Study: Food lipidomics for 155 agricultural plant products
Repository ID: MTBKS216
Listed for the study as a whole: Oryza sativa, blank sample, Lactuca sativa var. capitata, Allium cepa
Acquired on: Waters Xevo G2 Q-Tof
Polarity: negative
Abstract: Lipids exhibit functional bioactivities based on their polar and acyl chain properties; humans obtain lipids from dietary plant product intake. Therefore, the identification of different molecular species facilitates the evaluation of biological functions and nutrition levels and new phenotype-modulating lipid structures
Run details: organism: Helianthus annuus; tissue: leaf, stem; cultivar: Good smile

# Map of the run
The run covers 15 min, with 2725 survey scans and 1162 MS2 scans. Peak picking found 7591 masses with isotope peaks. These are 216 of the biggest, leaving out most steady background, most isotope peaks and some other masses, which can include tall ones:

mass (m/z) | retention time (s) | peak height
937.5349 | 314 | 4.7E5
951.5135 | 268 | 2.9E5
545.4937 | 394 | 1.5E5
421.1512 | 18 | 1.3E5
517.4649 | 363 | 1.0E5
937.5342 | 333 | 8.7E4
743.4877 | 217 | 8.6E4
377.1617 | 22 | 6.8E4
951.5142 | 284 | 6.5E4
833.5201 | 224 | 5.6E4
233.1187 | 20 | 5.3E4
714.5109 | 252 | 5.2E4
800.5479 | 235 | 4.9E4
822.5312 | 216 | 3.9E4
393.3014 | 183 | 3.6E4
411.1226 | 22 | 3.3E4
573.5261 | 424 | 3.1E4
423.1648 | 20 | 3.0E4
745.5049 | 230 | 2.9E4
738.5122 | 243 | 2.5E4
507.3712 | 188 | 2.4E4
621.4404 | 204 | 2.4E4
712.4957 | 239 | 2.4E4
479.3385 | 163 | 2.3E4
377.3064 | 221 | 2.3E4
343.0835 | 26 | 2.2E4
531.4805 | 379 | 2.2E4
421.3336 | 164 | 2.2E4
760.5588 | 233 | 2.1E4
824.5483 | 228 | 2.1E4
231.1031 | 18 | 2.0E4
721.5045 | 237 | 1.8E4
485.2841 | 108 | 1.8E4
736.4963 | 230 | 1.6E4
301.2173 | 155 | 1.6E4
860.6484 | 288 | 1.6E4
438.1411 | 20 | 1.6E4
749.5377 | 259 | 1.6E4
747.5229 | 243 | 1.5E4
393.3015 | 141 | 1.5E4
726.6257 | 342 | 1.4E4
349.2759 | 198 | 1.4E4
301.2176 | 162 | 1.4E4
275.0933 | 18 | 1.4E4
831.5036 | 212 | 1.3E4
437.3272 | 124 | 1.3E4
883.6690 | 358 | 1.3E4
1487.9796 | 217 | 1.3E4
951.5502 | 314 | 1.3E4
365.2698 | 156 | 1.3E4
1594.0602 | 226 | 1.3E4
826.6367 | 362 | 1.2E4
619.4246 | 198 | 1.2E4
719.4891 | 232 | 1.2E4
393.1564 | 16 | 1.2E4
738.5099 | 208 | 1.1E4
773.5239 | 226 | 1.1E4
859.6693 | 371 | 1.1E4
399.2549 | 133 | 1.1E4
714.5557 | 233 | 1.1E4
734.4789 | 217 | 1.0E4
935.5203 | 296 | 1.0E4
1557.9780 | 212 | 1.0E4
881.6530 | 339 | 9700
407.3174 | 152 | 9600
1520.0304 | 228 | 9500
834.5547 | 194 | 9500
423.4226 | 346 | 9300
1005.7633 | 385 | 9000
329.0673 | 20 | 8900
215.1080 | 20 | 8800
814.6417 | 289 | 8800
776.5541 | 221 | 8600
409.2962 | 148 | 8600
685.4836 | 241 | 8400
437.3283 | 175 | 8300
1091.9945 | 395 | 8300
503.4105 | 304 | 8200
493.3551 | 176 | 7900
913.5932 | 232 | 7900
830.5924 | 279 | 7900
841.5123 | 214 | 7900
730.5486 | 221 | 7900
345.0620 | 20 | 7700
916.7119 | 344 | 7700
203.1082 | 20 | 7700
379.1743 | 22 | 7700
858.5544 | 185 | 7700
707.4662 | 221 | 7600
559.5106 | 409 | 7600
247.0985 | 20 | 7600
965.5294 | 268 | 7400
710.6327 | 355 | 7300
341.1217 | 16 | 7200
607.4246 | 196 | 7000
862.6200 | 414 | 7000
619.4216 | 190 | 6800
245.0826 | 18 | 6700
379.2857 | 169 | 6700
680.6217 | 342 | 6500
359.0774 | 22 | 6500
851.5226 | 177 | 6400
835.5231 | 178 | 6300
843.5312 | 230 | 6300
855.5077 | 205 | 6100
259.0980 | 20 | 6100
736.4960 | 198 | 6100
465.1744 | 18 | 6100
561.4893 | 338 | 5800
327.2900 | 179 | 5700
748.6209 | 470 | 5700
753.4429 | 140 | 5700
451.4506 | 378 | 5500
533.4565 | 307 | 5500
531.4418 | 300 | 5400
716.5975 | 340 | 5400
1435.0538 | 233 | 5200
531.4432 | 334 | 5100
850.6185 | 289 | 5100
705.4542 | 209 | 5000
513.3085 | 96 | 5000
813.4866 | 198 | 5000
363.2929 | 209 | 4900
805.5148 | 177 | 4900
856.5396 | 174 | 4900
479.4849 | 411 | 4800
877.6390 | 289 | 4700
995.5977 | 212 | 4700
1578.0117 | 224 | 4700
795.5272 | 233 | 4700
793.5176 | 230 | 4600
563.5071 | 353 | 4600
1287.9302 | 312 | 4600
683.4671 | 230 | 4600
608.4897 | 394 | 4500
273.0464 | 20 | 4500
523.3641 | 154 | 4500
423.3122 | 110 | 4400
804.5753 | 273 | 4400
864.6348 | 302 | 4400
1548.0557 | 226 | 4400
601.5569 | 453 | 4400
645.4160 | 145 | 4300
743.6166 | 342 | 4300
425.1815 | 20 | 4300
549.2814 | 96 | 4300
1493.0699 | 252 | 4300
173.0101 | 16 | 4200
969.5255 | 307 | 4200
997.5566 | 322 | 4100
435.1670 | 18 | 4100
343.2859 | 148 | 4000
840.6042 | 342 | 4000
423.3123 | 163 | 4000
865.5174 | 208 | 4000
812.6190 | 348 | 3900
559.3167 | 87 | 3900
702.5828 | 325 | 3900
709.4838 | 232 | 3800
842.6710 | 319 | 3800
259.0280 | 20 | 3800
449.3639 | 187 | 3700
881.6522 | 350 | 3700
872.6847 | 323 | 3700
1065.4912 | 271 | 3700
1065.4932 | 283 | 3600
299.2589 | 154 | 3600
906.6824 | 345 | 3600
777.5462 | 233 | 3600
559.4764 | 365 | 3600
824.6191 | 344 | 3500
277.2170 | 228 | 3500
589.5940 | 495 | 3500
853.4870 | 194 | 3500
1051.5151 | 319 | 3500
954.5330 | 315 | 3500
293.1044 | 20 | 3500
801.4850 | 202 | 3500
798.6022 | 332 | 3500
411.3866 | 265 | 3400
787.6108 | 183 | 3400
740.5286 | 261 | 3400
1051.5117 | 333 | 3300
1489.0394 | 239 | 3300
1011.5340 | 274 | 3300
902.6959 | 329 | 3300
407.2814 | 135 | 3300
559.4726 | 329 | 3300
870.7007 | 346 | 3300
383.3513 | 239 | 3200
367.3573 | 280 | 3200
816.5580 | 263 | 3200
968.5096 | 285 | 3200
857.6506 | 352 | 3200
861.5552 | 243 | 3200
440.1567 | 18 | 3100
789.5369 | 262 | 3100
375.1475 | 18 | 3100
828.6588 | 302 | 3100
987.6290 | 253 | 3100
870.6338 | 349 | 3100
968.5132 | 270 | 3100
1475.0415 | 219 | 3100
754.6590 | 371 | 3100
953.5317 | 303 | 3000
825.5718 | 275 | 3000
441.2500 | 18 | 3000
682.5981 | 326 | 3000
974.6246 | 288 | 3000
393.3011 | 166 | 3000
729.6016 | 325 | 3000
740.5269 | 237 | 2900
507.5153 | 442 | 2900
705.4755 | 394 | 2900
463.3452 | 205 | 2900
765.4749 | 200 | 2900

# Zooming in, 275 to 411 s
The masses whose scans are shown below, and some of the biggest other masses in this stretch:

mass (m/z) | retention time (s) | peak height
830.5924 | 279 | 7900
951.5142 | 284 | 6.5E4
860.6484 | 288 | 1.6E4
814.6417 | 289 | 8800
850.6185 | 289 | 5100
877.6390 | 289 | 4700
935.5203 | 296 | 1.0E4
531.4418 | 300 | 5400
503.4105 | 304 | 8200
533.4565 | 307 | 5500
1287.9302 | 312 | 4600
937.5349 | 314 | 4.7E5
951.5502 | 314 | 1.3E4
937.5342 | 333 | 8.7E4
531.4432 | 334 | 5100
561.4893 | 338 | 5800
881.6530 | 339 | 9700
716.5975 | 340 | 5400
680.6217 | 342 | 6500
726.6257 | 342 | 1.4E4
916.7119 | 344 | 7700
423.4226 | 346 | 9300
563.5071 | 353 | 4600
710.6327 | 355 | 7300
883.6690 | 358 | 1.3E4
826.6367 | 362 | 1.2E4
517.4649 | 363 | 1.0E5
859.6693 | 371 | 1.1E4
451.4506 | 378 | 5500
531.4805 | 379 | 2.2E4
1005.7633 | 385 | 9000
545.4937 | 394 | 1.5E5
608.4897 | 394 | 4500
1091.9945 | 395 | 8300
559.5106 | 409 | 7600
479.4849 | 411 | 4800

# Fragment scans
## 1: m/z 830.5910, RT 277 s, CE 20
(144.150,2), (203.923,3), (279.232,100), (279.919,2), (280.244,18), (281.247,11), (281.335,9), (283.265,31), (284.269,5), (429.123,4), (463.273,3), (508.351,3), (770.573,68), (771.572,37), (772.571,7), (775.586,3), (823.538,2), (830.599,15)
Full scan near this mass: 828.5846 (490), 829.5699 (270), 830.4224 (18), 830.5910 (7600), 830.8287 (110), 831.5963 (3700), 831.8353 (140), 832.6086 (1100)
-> Fragments are those of a phosphatidylcholine. Mass fits PC 36:2, C44H84NO8P, as [M+HCOO]-.
Peak assignments: 830.599 precursor | 770.573 C43H81NO8P- | 283.265 C18H35O2- | 281.247 C18H33O2- | 279.232 C18H31O2-

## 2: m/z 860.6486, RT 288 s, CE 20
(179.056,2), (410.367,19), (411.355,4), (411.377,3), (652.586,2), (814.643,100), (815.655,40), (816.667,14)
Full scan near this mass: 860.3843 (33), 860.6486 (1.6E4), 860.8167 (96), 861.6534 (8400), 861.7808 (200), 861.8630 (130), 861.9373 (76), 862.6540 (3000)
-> Ion formula C47H90NO12-; adduct and structure open. Estimated probability 1.00. Class: Sphingolipids.
Peak assignments: 814.643 C46H88NO10-

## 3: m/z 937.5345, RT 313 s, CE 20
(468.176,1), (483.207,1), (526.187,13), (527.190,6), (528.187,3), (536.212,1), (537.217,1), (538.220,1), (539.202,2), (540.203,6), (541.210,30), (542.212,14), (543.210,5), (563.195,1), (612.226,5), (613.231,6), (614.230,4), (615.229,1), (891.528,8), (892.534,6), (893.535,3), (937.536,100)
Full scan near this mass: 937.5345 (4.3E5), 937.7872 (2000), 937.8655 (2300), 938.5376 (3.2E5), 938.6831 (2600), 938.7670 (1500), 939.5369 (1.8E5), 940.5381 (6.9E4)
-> Losses from the precursor: CO2 to 893.535, CH2O2 to 891.528.

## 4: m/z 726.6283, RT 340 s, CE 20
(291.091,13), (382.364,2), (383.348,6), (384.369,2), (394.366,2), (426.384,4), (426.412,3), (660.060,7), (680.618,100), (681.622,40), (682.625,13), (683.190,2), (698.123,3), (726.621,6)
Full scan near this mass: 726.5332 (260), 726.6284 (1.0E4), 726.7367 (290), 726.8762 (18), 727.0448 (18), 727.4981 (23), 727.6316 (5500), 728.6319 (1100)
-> Ion formula C43H84NO7-; adduct and structure open. Estimated probability 1.00. Class: Sphingolipids.
Peak assignments: 726.621 precursor | 680.618 C42H82NO5-

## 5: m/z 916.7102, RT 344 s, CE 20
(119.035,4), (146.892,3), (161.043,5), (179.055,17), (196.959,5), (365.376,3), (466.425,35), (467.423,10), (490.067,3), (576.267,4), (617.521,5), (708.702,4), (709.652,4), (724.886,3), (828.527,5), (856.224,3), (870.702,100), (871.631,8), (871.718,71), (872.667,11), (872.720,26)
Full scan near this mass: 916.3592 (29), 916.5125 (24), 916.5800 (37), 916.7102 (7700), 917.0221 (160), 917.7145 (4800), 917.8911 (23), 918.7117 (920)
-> Lipid HexCer 44:1;O4 (C50H97NO10, [M+HCOO]-); chains and positions are not fixed. Estimated probability 0.97.
Peak assignments: 870.702 C50H96NO10- | 709.652 C48H85O3- | 708.702 C49H90NO- | 467.423 C33H55O- | 466.425 C29H56NO3- | 179.055 C6H11O6-

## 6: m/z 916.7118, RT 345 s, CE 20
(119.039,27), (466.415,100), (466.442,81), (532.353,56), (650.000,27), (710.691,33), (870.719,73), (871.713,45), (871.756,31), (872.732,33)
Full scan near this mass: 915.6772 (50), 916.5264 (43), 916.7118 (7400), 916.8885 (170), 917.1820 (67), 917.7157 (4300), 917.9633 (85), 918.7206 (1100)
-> Best ion formula, uncertain: C51H98NO12-. Estimated probability 0.73.
Peak assignments: 532.353 C27H50NO9- | 466.442 C33H56N-

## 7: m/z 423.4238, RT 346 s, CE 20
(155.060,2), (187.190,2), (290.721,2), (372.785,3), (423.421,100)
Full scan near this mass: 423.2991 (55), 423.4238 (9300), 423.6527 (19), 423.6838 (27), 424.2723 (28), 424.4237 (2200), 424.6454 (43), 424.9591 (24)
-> Best ion formula, uncertain: C28H55O2-.

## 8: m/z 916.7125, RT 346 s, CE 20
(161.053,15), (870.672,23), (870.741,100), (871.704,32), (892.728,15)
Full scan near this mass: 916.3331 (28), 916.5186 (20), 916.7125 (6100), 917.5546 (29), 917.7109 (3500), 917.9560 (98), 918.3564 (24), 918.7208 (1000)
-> Ion formula C51H98NO12-; adduct and structure open. This scan alone may not settle the call. Some main peaks are unassigned, so the spectrum may be mixed.

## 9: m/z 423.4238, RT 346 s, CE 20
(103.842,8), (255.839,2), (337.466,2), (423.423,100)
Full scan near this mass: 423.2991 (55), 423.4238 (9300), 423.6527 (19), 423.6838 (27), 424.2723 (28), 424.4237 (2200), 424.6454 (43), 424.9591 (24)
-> Ion formula C28H55O2-; adduct and structure open. This scan alone may not settle the call.

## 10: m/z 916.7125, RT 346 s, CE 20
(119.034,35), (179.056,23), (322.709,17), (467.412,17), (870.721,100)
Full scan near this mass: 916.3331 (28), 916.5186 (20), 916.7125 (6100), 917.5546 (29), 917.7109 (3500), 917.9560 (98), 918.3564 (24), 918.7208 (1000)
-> Ion formula C51H98NO12-; adduct and structure open.

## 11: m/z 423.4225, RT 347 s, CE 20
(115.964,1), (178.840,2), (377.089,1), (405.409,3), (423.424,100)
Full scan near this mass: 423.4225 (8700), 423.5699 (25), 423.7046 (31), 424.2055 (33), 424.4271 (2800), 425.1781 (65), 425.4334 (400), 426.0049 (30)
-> Ion C28H55O2-, likely [M-H]- of C28H56O2; structure open.

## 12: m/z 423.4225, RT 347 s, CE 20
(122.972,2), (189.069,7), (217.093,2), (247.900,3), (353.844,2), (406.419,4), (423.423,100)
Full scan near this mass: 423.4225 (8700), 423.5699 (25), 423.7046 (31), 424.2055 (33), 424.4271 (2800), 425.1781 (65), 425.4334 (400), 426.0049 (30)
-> Best ion formula, uncertain: C28H55O2-.

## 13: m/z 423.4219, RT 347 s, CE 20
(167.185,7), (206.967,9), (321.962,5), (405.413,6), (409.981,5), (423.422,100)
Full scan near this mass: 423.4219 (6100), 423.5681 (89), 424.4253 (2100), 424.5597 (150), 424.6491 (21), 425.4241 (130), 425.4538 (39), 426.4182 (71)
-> Ion formula C28H55O2-; adduct and structure open.

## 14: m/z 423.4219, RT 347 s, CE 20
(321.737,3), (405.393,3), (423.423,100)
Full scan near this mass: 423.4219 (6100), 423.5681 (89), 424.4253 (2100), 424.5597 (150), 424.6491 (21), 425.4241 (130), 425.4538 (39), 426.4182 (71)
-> Best ion formula, uncertain: C28H55O2-. This scan alone may not settle the call.

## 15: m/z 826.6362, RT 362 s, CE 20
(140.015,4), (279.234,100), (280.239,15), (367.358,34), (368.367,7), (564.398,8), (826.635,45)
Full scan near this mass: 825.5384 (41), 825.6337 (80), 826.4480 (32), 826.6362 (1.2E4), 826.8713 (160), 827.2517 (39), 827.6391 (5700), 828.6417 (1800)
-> Ion formula C47H89NO8P-; adduct and structure open. Estimated probability 1.00. Class: Glycerophospholipids.
Peak assignments: 826.635 precursor | 564.398 C29H59NO7P- | 367.358 C24H47O2- | 279.234 C18H31O2-

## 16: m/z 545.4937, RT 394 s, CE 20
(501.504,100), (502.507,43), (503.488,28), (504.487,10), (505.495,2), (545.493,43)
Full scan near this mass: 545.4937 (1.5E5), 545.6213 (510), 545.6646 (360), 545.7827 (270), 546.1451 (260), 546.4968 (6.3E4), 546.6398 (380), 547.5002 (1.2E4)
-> Ion C36H65O3-, likely [M-H]- of C36H66O3; structure open. Estimated probability 0.98. Class: Pyrans.
Candidates for C36H66O3 [M-H]-, with the chance of each: 0.12 CCCCCCCCCCCCCCCCCCCCCCCCCCCCCCCc1cc(O)cc(=O)o1 (in silico) | 0.88 not listed
Peak assignments: 545.493 precursor | 501.504 C35H65O-

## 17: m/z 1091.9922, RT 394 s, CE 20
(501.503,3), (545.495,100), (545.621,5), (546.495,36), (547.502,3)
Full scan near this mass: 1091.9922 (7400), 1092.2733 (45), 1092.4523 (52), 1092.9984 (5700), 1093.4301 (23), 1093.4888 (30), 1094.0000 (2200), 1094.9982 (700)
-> Comes out with scan 16, and the two masses fit one molecule, C36H66O3, as [M-H]- there and [2M-H]- here. So this ion is probably C72H131O6-.

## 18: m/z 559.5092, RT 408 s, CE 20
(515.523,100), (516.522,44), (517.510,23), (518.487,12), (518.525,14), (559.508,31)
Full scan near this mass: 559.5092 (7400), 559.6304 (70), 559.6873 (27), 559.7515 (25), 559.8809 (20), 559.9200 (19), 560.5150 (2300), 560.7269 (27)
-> Best ion formula, uncertain: C37H67O3-. Estimated probability 0.69.
Peak assignments: 559.508 precursor | 515.523 C36H67O-

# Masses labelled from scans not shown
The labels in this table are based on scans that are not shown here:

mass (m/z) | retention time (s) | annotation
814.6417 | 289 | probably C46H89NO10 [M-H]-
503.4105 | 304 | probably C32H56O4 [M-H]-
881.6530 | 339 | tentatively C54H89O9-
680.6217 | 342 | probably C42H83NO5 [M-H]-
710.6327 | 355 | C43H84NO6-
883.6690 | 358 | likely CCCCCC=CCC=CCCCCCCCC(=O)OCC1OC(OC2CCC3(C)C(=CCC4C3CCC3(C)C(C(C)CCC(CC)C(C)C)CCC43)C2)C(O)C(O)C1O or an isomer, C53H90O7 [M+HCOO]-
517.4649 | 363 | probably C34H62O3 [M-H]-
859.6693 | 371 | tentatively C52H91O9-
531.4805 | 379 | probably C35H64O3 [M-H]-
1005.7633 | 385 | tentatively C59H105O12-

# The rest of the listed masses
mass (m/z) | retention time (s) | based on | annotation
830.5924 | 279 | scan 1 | PC 36:2, C44H84NO8P [M+HCOO]-
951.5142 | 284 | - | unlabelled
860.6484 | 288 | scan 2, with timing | probably [M+HCOO]- of the molecule that gives 814.6417 (C46H89NO10)
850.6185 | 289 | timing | probably [M+Cl]- of the molecule that gives 814.6417 (C46H89NO10)
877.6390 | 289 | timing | probably [M+NO3]- of the molecule that gives 814.6417 (C46H89NO10)
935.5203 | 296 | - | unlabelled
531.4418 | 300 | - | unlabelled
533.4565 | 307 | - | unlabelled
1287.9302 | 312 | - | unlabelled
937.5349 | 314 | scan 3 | unlabelled
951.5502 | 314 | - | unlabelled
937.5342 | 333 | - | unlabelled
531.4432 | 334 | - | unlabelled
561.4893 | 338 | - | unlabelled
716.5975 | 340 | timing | probably [M+Cl]- of the molecule that gives 680.6217 (C42H83NO5)
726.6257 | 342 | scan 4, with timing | probably [M+HCOO]- of the molecule that gives 680.6217 (C42H83NO5)
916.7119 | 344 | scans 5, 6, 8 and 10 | HexCer 44:1;O4, C50H97NO10 [M+HCOO]-
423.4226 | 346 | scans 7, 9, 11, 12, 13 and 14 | probably C28H56O2 [M-H]-
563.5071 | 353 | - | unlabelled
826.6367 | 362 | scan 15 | C47H89NO8P-
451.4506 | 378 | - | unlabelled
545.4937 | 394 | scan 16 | probably C36H66O3 [M-H]-
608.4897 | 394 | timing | probably [M+NO3]- of the molecule that gives 545.4937 (C36H66O3)
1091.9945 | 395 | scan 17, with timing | probably [2M-H]- of the molecule that gives 545.4937 (C36H66O3)
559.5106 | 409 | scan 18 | tentatively C37H67O3-
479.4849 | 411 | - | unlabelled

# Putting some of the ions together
- At 289 s, 4 masses probably come from one molecule, C46H89NO10: 814.6417 [M-H]-, 860.6484 [M+HCOO]-, 850.6185 [M+Cl]- and 877.6390 [M+NO3]-.
- At 342 s, 3 masses probably come from one molecule, C42H83NO5: 680.6217 [M-H]-, 726.6257 [M+HCOO]- and 716.5975 [M+Cl]-.
- At 394 s, 3 masses probably come from one molecule, C36H66O3: 545.4937 [M-H]-, 608.4897 [M+NO3]- and 1091.9945 [2M-H]-.